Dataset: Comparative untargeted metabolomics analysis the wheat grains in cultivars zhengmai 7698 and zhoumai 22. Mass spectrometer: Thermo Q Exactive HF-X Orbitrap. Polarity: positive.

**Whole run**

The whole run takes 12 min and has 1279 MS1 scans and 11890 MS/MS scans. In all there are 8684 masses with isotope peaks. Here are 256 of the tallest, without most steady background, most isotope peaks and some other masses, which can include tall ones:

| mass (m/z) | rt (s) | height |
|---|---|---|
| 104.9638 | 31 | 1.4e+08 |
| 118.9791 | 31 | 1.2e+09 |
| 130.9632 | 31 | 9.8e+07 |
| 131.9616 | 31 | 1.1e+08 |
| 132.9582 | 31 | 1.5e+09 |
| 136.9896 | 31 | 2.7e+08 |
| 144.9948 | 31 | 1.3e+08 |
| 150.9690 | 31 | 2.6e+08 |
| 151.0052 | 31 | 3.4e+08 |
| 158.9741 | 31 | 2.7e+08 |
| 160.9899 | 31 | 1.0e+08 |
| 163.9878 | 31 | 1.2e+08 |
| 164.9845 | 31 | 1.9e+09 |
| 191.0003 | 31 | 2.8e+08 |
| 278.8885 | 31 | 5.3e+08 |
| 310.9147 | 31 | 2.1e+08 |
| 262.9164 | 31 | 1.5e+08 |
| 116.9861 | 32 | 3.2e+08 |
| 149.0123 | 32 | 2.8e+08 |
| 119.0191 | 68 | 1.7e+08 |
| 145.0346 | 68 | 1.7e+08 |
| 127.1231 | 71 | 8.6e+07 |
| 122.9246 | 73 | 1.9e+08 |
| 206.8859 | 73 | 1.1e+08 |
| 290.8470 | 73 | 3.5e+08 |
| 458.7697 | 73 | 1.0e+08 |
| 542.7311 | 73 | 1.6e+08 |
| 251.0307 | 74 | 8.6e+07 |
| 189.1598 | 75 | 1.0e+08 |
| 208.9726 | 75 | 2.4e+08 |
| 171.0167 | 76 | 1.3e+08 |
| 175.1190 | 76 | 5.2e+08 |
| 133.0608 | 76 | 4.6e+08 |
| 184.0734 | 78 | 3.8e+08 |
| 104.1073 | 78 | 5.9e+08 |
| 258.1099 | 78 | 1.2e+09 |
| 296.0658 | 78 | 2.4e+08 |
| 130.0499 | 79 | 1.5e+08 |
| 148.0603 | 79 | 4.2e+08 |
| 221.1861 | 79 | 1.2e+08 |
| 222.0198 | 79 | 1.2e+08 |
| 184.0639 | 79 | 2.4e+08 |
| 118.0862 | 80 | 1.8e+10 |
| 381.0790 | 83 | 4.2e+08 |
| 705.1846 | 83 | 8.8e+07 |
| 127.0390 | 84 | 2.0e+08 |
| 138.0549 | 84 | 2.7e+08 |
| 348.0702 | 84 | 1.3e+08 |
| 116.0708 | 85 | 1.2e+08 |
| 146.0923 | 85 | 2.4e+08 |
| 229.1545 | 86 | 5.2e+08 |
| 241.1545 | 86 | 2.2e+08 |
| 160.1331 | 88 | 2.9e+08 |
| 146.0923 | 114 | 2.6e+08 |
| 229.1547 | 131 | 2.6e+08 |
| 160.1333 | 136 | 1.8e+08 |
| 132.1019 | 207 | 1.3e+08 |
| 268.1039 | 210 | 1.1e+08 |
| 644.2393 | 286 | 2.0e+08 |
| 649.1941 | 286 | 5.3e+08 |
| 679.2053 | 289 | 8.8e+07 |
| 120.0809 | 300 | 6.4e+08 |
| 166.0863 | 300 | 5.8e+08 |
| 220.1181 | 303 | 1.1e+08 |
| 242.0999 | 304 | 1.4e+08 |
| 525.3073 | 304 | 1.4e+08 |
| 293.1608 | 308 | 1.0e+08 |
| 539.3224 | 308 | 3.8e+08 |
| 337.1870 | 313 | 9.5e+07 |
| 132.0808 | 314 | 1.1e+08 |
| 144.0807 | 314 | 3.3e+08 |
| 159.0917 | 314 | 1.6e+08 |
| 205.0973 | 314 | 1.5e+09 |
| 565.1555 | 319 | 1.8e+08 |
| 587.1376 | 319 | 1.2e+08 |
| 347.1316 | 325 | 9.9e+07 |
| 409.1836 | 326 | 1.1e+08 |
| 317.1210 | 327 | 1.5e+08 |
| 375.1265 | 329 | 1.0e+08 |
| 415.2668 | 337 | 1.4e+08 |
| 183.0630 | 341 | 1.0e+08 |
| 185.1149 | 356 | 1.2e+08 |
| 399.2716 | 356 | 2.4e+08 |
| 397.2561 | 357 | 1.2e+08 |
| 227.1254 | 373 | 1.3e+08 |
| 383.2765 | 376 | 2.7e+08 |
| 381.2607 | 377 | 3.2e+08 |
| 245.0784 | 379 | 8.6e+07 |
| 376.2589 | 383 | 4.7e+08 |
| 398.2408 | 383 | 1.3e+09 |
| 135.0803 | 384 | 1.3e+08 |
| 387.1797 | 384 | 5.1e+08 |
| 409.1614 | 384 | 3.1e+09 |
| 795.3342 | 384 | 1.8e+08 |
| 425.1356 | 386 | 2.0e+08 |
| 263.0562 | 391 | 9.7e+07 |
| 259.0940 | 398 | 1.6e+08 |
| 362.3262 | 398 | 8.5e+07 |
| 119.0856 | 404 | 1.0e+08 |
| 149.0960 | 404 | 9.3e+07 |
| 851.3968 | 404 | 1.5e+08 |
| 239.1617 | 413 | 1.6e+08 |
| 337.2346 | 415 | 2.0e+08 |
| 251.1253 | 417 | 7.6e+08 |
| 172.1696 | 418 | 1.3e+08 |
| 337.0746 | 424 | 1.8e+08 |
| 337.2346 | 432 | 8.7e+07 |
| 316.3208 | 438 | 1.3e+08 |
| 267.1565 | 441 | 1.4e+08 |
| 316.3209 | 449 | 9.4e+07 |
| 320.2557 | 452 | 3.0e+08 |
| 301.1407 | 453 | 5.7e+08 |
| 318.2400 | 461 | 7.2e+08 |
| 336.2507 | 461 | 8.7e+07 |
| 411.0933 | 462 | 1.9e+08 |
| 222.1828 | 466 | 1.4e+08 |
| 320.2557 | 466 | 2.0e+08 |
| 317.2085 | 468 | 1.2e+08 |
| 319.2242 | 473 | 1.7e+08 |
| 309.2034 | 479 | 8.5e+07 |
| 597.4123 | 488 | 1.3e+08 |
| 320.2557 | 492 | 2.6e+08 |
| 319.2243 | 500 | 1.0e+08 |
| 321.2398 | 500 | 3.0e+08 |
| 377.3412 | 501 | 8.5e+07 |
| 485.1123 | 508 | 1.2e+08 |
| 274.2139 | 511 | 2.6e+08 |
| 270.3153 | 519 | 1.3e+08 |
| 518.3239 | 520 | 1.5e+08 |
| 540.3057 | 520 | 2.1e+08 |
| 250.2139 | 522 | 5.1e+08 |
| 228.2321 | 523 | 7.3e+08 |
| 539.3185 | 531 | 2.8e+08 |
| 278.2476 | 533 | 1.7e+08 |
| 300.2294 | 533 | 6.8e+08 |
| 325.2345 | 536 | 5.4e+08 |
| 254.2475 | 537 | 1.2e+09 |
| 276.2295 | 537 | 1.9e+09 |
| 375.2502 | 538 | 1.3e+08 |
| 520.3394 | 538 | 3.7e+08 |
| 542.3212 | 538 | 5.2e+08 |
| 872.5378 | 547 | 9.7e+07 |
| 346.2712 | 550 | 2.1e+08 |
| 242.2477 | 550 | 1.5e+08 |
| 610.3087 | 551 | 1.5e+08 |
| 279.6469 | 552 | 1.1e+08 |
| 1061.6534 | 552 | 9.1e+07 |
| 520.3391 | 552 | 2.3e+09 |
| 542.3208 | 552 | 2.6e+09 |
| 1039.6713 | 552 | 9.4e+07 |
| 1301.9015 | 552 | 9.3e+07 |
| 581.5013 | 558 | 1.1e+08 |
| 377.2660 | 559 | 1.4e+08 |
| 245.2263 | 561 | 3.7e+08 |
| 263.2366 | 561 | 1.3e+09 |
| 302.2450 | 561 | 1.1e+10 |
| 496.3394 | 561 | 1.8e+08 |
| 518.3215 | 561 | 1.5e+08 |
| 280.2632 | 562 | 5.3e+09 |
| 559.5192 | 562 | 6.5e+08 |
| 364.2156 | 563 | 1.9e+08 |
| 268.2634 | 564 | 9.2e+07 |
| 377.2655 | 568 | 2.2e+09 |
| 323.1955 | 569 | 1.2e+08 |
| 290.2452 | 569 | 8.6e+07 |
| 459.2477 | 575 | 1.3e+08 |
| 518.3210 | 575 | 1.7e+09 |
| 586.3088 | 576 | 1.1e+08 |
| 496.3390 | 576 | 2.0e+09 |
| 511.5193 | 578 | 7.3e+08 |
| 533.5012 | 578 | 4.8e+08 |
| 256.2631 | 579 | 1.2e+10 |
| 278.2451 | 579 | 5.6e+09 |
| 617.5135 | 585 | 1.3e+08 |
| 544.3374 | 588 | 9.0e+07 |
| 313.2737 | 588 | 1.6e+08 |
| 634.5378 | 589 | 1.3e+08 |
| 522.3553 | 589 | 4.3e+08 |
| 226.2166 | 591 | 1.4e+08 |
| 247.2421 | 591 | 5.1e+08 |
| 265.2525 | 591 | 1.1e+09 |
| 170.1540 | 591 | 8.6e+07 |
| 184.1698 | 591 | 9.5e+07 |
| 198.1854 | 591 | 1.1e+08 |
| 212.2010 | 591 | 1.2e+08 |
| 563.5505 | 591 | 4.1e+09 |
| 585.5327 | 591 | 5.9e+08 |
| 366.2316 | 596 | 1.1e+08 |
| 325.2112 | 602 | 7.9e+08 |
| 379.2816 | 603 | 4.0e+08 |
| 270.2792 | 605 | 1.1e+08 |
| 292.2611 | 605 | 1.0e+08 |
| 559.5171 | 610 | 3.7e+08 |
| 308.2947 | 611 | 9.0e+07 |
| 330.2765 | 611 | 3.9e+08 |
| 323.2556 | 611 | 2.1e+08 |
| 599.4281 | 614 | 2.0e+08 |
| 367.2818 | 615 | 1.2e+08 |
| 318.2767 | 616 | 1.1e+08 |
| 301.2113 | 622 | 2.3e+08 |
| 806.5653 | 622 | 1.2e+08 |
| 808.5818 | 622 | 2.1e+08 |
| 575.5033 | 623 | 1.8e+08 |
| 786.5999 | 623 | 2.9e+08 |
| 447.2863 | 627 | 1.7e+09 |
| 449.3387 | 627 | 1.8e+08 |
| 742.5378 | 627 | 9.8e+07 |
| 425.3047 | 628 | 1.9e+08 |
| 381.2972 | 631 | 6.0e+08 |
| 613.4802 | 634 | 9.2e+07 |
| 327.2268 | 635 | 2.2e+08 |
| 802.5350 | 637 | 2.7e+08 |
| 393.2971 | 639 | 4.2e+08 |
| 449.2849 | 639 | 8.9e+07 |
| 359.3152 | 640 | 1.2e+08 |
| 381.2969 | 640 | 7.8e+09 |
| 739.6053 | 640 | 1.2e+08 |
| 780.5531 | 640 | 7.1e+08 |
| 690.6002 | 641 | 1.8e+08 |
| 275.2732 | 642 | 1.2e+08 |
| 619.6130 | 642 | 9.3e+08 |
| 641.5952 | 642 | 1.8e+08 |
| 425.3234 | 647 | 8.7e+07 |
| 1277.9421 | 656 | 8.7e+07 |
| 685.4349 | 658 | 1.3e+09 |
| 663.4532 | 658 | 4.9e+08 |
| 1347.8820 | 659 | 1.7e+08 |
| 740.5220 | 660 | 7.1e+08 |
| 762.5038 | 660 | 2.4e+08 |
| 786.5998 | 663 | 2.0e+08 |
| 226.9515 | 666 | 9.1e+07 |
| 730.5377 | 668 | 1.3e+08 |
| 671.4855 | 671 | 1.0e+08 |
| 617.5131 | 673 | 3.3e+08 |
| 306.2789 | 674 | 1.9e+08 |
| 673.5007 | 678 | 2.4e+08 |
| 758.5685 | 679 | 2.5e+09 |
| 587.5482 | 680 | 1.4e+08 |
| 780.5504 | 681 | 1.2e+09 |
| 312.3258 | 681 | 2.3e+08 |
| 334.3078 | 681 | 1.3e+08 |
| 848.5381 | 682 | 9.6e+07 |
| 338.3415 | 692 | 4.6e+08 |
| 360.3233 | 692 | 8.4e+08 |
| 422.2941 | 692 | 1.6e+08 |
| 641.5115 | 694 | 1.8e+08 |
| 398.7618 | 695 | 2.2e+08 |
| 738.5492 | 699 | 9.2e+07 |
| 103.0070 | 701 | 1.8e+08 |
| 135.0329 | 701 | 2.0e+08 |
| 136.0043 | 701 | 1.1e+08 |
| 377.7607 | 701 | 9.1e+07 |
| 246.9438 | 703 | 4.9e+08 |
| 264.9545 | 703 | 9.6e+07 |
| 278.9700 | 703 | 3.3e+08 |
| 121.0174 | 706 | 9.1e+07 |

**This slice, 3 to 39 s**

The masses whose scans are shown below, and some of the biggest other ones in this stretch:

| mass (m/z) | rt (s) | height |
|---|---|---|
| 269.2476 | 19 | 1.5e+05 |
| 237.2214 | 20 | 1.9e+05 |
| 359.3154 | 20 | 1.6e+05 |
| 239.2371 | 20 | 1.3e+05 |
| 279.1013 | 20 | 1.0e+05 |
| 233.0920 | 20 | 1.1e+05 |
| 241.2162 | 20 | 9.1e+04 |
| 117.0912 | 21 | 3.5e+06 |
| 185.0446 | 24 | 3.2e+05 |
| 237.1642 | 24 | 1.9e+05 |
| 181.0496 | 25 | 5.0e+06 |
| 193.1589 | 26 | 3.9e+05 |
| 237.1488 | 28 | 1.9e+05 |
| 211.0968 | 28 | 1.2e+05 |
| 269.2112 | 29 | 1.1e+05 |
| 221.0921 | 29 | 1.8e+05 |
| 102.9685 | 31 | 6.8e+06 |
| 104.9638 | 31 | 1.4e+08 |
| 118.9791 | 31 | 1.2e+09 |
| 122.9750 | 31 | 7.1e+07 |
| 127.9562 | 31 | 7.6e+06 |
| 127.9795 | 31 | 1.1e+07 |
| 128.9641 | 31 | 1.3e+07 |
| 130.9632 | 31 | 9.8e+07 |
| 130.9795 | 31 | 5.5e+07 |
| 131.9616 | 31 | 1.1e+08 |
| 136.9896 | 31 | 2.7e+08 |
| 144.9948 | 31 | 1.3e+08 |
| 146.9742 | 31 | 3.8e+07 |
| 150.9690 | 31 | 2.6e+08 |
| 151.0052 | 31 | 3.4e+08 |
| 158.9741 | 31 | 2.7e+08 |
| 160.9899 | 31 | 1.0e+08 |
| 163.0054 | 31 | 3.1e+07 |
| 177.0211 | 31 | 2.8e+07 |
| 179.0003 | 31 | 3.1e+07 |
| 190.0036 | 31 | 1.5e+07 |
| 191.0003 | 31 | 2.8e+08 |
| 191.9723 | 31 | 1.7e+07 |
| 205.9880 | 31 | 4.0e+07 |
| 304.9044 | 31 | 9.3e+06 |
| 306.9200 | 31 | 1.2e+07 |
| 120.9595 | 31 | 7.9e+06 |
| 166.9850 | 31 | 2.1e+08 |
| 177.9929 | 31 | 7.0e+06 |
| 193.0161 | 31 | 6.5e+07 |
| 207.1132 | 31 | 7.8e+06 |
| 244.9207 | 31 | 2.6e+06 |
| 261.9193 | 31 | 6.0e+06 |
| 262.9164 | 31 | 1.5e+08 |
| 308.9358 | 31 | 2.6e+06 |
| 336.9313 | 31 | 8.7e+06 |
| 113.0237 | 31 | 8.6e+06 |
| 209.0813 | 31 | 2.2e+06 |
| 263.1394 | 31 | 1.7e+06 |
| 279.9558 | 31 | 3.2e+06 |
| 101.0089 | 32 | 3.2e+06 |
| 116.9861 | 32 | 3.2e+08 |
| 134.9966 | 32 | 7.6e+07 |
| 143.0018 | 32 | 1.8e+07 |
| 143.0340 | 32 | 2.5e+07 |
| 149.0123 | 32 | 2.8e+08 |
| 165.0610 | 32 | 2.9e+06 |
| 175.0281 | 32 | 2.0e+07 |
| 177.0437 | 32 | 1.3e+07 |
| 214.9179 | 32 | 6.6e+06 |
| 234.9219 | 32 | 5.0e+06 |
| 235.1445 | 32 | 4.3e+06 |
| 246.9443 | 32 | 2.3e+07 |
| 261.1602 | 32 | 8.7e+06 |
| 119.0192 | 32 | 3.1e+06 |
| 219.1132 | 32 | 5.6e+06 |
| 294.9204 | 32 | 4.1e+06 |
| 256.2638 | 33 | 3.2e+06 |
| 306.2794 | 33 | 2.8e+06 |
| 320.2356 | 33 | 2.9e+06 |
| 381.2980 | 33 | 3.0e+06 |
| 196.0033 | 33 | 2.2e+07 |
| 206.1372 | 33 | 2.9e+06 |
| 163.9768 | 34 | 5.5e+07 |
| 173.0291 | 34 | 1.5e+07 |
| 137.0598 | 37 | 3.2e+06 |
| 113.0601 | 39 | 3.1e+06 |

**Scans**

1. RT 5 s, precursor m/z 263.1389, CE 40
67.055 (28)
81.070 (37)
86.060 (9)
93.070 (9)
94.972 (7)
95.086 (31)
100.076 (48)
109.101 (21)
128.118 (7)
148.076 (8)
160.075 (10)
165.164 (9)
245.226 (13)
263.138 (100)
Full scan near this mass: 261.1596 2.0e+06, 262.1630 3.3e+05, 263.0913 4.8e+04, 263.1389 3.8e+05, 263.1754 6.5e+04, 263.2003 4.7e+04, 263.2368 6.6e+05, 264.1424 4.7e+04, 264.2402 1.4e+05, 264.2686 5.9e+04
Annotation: Ion C14H19N2O3+, likely [M+H]+ of C14H18N2O3; structure open. This scan alone may not settle the call. Estimated probability 0.72. The spectrum may be mixed.
Peak assignments: m/z 263.138 precursor; m/z 160.075 C10H10NO+; m/z 148.076 C9H10NO+; m/z 109.101 C8H13+; m/z 100.076 C5H10NO+; m/z 95.086 C7H11+; m/z 93.070 C7H9+; m/z 86.060 C4H8NO+; m/z 81.070 C6H9+; m/z 67.055 C5H7+

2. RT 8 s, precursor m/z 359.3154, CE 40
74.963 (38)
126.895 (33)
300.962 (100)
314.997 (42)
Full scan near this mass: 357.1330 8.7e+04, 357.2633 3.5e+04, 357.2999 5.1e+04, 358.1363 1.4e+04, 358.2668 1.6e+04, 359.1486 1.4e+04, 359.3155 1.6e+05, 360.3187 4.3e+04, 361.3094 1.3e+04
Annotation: Ion formula probably C21H43O4+. This ion alone may not settle the call. Some main peaks are unassigned, so the spectrum may be mixed.

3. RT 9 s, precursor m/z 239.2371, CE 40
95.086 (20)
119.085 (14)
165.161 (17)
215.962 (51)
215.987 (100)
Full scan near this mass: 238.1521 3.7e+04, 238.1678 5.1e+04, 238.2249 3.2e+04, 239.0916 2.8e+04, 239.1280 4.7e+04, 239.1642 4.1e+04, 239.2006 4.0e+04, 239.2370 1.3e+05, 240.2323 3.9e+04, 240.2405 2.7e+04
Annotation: Ion formula probably C16H31O+. Some main peaks are unassigned, so the spectrum may be mixed. The spectrum may be mixed.

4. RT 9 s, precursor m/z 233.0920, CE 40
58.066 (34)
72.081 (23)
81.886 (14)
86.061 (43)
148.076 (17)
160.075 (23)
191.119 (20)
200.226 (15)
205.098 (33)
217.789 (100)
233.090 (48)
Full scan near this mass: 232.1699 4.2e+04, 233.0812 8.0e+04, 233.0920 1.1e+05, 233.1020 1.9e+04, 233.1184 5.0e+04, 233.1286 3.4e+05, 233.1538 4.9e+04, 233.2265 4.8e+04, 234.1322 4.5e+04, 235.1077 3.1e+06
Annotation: The ion is C12H13N2O3+. This scan alone may not settle the call. The spectrum may be mixed.

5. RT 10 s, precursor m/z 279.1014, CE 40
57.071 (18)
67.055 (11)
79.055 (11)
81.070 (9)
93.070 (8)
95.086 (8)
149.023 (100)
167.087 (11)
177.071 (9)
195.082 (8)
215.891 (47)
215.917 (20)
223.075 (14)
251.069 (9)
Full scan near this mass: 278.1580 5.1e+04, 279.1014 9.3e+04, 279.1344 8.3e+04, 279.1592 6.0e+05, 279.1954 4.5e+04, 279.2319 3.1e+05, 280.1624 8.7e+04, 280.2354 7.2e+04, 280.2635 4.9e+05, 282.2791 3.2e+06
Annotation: The ion is C18H15O3+. Estimated probability 0.98.
Peak assignments: m/z 177.071 C14H9+; m/z 167.087 C13H11+; m/z 149.023 C8H5O3+; m/z 93.070 C7H9+; m/z 81.070 C6H9+; m/z 79.055 C6H7+; m/z 67.055 C5H7+

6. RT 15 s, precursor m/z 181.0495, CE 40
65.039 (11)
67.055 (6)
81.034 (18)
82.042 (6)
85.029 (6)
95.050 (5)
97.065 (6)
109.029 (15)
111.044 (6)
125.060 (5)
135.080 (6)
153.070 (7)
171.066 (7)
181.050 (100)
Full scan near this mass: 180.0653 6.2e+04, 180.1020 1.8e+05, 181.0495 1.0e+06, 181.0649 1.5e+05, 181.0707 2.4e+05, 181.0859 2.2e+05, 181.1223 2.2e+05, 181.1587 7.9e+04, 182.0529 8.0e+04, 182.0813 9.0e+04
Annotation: The ion is C9H9O4+. Estimated probability 1.00.
Peak assignments: m/z 181.050 precursor; m/z 125.060 C7H9O2+; m/z 111.044 C6H7O2+; m/z 109.029 C6H5O2+; m/z 97.065 C6H9O+; m/z 95.050 C6H7O+; m/z 85.029 C4H5O2+; m/z 81.034 C5H5O+; m/z 67.055 C5H7+; m/z 65.039 C5H5+

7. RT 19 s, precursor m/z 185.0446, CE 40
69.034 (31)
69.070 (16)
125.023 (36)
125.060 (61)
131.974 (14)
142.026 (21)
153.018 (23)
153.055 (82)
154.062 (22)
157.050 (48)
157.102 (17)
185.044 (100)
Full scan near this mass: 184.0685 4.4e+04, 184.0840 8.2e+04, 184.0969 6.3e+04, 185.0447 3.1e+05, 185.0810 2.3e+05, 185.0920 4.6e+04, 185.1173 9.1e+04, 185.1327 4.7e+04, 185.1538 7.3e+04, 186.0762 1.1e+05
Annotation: Ion C8H9O5+, likely [M+H]+ of C8H8O5; structure open. Estimated probability 0.86. The spectrum may be mixed.
Chance of each structure for C8H8O5 [M+H]+: 2-hydroxy-3,5-dimethoxycyclohexa-2,5-diene-1,4-dione, COC1=CC(=O)C(O)=C(OC)C1=O: 0.36; COC1=C(C)C(=O)C(O)=C(O)C1=O: 0.06; Spinulosin, COC1=C(O)C(=O)C(C)=C(O)C1=O: 0.04; not listed: 0.54
Peak assignments: m/z 185.044 precursor; m/z 157.050 C7H9O4+; m/z 153.018 C7H5O4+; m/z 142.026 C6H6O4+•; m/z 125.023 C6H5O3+; m/z 69.070 C5H9+; m/z 69.034 C4H5O+

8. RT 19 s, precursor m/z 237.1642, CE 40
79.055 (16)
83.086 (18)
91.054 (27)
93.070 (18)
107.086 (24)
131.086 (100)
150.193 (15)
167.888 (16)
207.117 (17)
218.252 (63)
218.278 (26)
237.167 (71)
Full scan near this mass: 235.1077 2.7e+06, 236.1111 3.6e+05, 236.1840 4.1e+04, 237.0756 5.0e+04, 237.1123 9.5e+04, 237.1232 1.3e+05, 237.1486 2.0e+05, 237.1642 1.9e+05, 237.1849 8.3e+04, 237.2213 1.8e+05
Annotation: Small ions: 131.086 C10H11+, 107.086 C8H11+, 93.070 C7H9+, 91.054 C7H7+, 79.055 C6H7+. Often a marker: 91.054 (benzyl or tropylium); isomers are possible. No confident formula. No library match. The spectrum may be mixed.

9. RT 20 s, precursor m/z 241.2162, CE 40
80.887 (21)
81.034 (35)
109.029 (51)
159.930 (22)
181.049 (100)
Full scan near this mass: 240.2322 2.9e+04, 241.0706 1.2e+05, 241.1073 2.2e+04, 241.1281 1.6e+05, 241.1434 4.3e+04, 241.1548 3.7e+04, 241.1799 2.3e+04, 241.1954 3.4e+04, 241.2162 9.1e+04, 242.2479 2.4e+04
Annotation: Ion formula probably C15H29O2+. Some main peaks are unassigned, so the spectrum may be mixed. The spectrum may be mixed.

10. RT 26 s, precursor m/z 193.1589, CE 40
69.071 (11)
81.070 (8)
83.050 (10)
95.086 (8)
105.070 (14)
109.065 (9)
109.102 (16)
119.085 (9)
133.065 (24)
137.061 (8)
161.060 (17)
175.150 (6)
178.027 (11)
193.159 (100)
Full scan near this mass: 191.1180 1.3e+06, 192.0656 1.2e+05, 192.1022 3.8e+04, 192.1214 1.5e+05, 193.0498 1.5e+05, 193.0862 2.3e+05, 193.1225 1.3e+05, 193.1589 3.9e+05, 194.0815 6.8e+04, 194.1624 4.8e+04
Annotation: The ion is C13H21O+. The spectrum may be mixed.

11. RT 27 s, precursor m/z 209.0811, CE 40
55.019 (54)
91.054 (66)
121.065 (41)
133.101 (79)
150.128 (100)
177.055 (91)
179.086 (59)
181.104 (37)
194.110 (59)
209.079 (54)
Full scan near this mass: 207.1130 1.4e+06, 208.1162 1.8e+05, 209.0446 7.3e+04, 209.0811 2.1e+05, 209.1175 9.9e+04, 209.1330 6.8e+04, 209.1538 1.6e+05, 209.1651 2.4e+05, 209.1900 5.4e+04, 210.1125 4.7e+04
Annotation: The ion is C11H13O4+. Estimated probability 0.92. The spectrum may be mixed.
Chance of each structure for C11H12O4 [M+H]+: Sinapaldehyde, COc1cc(C=CC=O)cc(OC)c1O: 0.06; Methyl ferulate, COC(=O)C=Cc1ccc(O)c(OC)c1: 0.05; not listed: 0.89
Peak assignments: m/z 209.079 precursor; m/z 177.055 C10H9O3+; m/z 121.065 C8H9O+; m/z 91.054 C7H7+; m/z 55.019 C3H3O+

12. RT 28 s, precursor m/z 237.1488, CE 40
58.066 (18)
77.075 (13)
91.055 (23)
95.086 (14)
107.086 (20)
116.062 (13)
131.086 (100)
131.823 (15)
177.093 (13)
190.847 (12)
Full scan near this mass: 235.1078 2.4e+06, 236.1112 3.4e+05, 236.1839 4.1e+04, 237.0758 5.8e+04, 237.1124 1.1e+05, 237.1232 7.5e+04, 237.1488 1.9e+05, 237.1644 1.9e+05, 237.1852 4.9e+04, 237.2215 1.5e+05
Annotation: Ion formula probably C14H21O3+. Estimated probability 0.84. The spectrum may be mixed.
Peak assignments: m/z 131.086 C10H11+; m/z 116.062 C9H8+•; m/z 107.086 C8H11+; m/z 95.086 C7H11+; m/z 91.055 C7H7+

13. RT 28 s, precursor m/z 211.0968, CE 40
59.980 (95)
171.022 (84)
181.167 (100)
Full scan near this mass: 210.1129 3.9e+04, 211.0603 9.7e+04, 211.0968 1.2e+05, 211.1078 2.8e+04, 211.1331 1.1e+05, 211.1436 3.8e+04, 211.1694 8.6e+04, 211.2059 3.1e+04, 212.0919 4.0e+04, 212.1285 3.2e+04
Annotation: Ion formula probably C11H15O4+. Some main peaks are unassigned, so the spectrum may be mixed. The spectrum may be mixed.

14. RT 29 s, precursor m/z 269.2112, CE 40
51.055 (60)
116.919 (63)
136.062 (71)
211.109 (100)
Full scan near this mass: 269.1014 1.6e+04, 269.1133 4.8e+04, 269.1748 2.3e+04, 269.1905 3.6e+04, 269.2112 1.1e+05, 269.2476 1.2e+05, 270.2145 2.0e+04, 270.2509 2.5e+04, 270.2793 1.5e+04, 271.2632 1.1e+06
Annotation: Ion formula probably C16H29O3+. Some main peaks are unassigned, so the spectrum may be mixed. The spectrum may be mixed.

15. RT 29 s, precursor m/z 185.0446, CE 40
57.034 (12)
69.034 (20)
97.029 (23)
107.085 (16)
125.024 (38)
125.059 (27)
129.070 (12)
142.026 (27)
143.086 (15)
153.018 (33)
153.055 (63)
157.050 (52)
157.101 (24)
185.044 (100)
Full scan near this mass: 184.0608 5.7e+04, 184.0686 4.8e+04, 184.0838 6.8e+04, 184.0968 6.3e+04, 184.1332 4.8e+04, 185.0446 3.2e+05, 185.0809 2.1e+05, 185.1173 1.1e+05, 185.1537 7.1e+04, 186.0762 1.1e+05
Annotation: Ion C8H9O5+, likely [M+H]+ of C8H8O5; structure open. Estimated probability 0.82. The spectrum may be mixed.
Chance of each structure for C8H8O5 [M+H]+: 2-hydroxy-3,5-dimethoxycyclohexa-2,5-diene-1,4-dione, COC1=CC(=O)C(O)=C(OC)C1=O: 0.36; COC1=C(C)C(=O)C(O)=C(O)C1=O: 0.06; Spinulosin, COC1=C(O)C(=O)C(C)=C(O)C1=O: 0.04; not listed: 0.54
Peak assignments: m/z 185.044 precursor; m/z 157.050 C7H9O4+; m/z 153.018 C7H5O4+; m/z 142.026 C6H6O4+•; m/z 125.024 C6H5O3+; m/z 97.029 C5H5O2+; m/z 69.034 C4H5O+; m/z 57.034 C3H5O+

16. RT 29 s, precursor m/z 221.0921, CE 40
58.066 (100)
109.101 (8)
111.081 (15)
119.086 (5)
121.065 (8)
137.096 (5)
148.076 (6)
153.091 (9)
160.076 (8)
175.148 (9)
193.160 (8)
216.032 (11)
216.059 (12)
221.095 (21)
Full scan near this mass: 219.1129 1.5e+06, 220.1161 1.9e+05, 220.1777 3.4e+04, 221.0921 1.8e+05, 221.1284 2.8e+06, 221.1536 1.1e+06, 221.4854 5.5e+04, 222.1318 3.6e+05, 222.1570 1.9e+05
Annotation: Ion C11H13N2O3+, likely [M+H]+ of C11H12N2O3; structure open. Estimated probability 0.76. The spectrum may be mixed.
Peak assignments: m/z 221.095 precursor; m/z 160.076 C10H10NO+; m/z 153.091 C9H13O2+; m/z 148.076 C9H10NO+; m/z 137.096 C9H13O+; m/z 121.065 C8H9O+; m/z 119.086 C9H11+; m/z 111.081 C7H11O+; m/z 109.101 C8H13+; m/z 58.066 C3H8N+

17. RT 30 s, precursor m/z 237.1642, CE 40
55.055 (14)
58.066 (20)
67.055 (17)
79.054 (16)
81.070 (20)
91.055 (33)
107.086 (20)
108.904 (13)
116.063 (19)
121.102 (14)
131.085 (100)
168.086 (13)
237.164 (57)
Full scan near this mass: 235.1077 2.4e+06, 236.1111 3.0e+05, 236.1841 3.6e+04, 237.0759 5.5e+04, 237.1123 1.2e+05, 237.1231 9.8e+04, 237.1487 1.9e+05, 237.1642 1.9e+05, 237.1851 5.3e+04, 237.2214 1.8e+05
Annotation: Small ions: 131.085 C10H11+, 107.086 C8H11+, 91.055 C7H7+, 81.070 C6H9+, 79.054 C6H7+, 67.055 C5H7+, 55.055 C4H7+. Often a marker: 91.055 (benzyl or tropylium); isomers are possible. No confident formula. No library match. The spectrum may be mixed.

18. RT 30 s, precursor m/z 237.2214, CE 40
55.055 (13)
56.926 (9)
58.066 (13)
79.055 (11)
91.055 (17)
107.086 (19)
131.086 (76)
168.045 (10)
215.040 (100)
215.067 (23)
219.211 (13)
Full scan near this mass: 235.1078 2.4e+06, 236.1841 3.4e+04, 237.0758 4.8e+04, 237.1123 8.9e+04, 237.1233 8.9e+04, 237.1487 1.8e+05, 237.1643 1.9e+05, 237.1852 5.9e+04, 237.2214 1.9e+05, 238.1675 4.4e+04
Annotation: Ion formula probably C16H29O+. This scan alone may not settle the call. Some main peaks are unassigned, so the spectrum may be mixed. The spectrum may be mixed.

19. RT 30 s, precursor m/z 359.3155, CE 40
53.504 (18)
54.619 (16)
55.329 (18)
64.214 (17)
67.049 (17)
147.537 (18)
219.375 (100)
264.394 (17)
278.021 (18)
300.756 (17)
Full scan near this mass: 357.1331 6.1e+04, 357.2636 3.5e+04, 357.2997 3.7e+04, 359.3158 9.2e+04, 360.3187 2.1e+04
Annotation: Ion formula probably C21H43O4+. This ion alone may not settle the call. Some main peaks are unassigned, so the spectrum may be mixed.

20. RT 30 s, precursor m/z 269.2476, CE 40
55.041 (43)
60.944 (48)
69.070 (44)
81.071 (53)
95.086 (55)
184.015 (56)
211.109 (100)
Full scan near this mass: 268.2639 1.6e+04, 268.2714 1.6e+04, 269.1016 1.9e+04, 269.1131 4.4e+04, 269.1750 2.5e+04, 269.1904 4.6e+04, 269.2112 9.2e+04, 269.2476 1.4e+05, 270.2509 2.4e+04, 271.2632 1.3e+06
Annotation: Ion formula probably C17H33O2+. Some main peaks are unassigned, so the spectrum may be mixed. The spectrum may be mixed.

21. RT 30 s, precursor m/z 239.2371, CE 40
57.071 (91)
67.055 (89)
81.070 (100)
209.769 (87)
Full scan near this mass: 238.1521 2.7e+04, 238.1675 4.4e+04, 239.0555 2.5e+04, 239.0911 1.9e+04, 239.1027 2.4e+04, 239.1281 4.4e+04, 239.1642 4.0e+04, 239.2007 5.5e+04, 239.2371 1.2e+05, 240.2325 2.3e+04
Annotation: The ion is C16H31O+. Estimated probability 1.00. The spectrum may be mixed.
Peak assignments: m/z 81.070 C6H9+; m/z 67.055 C5H7+; m/z 57.071 C4H9+

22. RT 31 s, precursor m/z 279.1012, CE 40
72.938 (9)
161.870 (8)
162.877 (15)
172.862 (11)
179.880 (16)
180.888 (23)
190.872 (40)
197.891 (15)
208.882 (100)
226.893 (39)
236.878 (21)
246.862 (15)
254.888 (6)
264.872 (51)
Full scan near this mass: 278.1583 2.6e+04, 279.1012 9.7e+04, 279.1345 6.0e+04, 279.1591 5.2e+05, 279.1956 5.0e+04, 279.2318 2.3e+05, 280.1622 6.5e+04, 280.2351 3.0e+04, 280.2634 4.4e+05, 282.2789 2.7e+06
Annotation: The ion is C18H15O3+. This scan alone may not settle the call. Some main peaks are unassigned, so the spectrum may be mixed. The spectrum may be mixed.

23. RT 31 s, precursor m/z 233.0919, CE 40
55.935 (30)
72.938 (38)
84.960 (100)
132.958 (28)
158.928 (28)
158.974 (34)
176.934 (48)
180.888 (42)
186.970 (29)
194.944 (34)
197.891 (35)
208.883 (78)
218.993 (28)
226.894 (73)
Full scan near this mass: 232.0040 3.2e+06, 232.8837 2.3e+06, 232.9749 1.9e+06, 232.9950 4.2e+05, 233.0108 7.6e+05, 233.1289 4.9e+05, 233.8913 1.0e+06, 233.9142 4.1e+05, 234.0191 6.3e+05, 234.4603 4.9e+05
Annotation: The ion is C12H13N2O3+. This scan alone may not settle the call. Some main peaks are unassigned, so the spectrum may be mixed.

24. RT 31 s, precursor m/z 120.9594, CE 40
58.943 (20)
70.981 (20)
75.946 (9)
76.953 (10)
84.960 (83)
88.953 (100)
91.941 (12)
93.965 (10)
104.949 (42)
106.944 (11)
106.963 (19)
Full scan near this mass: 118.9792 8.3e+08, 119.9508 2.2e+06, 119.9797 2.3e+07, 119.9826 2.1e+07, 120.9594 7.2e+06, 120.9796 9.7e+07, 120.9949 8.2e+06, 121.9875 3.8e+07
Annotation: Reads as inorganic or metal-containing ion. Estimated probability 0.80. The spectrum may be mixed.

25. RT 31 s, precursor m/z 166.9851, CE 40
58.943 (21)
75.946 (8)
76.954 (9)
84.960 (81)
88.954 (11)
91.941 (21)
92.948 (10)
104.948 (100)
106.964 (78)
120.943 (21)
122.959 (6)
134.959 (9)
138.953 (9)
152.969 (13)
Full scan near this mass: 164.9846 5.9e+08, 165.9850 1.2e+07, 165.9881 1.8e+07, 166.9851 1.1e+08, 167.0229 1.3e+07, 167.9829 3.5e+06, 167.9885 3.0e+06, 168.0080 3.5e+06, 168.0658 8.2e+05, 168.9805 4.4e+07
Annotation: Reads as inorganic or metal-containing ion. Estimated probability 0.80.

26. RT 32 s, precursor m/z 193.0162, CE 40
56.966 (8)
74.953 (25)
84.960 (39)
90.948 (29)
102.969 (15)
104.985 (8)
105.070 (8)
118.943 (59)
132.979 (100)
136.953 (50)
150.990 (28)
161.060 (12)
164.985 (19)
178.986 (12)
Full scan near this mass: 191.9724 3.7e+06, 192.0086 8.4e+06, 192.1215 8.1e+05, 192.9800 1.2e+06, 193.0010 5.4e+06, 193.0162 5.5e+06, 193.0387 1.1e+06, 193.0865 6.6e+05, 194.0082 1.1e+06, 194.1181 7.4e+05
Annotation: Reads as inorganic or metal-containing ion. Estimated probability 0.80. The spectrum may be mixed.

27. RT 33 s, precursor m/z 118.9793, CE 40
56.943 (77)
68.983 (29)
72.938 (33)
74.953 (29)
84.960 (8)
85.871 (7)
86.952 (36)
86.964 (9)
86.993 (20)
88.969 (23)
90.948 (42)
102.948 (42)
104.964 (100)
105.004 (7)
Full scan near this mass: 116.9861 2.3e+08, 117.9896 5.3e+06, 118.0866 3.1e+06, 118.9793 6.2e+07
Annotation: Reads as inorganic or metal-containing ion. Estimated probability 0.80.

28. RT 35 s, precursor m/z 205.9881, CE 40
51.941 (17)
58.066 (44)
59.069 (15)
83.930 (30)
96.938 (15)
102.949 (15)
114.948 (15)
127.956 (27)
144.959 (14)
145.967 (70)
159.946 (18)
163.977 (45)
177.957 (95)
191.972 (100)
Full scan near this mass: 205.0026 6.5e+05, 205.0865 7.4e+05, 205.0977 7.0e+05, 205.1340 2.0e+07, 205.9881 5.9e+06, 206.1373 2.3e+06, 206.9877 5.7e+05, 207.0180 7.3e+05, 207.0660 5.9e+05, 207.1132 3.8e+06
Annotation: Reads as inorganic or metal-containing ion. Estimated probability 0.80.

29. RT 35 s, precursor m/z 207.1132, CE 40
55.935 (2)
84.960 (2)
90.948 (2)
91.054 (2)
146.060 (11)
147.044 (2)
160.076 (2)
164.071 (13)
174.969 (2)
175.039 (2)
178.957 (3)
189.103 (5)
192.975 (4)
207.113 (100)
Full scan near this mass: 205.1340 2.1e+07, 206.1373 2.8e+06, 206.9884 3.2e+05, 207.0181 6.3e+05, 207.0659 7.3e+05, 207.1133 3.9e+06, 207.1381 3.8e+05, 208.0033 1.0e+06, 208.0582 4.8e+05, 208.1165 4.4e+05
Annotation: Probably not a sample metabolite as such: calcium adduct ion, CaC5H19N4O2+. Estimated probability 0.54.

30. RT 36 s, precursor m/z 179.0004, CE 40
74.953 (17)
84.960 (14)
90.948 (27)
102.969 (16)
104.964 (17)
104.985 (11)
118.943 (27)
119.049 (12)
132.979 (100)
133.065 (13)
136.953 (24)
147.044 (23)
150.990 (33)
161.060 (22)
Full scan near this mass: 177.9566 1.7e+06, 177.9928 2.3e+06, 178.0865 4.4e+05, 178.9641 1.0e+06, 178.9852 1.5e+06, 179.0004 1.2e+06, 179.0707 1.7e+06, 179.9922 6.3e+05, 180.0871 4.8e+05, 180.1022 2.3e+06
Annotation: Reads as inorganic or metal-containing ion. Estimated probability 0.80. The spectrum may be mixed.

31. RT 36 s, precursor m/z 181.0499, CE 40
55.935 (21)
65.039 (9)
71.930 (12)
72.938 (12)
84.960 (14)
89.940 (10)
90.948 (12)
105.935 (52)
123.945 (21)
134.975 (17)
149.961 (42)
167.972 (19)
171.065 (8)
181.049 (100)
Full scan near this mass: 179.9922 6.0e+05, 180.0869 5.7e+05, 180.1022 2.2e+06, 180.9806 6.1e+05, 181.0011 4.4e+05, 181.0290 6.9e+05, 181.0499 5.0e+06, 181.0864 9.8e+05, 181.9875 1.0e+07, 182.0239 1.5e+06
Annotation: The ion is C9H9O4+. This scan alone may not settle the call. Some main peaks are unassigned, so the spectrum may be mixed.

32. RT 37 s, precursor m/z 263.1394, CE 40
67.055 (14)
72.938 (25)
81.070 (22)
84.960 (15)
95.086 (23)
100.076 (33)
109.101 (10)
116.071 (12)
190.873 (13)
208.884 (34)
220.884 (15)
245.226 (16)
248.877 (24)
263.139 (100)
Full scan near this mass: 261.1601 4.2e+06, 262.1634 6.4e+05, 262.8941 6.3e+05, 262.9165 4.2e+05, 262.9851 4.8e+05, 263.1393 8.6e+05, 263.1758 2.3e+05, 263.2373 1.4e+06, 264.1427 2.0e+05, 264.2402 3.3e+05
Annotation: Ion formula probably C14H19N2O3+. The call may need more than this one scan. The spectrum may be mixed.

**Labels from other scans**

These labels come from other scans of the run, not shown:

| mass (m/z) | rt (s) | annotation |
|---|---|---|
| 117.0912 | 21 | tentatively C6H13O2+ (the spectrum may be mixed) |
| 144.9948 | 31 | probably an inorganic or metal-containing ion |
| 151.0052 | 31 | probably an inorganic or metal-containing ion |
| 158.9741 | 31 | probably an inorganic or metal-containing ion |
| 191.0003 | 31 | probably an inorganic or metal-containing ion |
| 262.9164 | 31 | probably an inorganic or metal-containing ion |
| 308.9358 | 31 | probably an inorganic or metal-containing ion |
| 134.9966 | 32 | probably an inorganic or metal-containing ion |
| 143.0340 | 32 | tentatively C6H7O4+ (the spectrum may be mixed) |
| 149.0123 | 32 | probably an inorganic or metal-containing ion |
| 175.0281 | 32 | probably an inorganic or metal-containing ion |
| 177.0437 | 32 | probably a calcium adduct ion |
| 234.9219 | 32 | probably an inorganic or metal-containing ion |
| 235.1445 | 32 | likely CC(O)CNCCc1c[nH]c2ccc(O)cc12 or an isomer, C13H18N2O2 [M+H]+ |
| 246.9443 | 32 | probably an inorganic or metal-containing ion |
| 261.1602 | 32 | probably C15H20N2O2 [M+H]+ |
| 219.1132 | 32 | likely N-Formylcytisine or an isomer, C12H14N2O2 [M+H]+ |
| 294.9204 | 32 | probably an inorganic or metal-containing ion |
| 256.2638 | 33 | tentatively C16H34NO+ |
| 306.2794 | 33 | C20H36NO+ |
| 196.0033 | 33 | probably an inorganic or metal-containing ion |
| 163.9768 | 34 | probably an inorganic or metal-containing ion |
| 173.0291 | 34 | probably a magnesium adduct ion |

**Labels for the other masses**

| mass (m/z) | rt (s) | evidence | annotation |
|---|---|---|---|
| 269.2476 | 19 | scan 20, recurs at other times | tentatively C17H33O2+ (the spectrum may be mixed) (perhaps background, or a peak's tail) |
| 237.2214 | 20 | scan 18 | tentatively C16H29O+ (the spectrum may be mixed) |
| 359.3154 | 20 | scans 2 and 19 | tentatively C21H43O4+ (the spectrum may be mixed) |
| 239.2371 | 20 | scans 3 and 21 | tentatively C16H31O+ (the spectrum may be mixed) |
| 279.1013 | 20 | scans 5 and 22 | C18H15O3+ |
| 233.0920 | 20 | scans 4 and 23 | probably C12H13N2O3+ (the spectrum may be mixed) |
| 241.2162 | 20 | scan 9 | tentatively C15H29O2+ (the spectrum may be mixed) |
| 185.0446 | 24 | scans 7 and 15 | probably C8H8O5 [M+H]+ (the spectrum may be mixed) |
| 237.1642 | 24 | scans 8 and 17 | unlabelled |
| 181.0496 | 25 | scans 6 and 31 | C9H9O4+ |
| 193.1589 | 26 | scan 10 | probably C13H21O+ (the spectrum may be mixed) |
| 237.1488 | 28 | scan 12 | tentatively C14H21O3+ (the spectrum may be mixed) |
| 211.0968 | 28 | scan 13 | tentatively C11H15O4+ (the spectrum may be mixed) |
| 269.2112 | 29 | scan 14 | tentatively C16H29O3+ (the spectrum may be mixed) |
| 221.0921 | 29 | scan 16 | probably C11H12N2O3 [M+H]+ (the spectrum may be mixed) |
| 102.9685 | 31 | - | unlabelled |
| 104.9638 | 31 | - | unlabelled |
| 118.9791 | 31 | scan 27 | probably an inorganic or metal-containing ion |
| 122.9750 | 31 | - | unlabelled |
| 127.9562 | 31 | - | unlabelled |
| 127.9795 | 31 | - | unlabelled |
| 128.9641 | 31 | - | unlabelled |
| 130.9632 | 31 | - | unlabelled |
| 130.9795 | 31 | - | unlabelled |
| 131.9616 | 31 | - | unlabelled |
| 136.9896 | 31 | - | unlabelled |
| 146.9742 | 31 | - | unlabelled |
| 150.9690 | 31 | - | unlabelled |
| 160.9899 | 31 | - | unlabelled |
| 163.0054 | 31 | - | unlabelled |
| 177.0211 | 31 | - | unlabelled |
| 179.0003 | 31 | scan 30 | probably an inorganic or metal-containing ion |
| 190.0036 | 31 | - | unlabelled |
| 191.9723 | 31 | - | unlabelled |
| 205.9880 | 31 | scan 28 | probably an inorganic or metal-containing ion |
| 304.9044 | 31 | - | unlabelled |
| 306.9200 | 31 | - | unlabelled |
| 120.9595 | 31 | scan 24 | probably an inorganic or metal-containing ion |
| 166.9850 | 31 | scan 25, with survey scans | probably an isotope peak of 164.9845 |
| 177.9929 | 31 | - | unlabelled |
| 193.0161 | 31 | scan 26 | probably an inorganic or metal-containing ion |
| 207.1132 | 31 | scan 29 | probably a calcium adduct ion |
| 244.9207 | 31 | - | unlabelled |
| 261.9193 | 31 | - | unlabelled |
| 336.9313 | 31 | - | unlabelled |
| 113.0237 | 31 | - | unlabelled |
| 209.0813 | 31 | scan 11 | C11H13O4+ (the spectrum may be mixed) |
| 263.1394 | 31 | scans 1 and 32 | probably C14H18N2O3 [M+H]+ (the spectrum may be mixed) |
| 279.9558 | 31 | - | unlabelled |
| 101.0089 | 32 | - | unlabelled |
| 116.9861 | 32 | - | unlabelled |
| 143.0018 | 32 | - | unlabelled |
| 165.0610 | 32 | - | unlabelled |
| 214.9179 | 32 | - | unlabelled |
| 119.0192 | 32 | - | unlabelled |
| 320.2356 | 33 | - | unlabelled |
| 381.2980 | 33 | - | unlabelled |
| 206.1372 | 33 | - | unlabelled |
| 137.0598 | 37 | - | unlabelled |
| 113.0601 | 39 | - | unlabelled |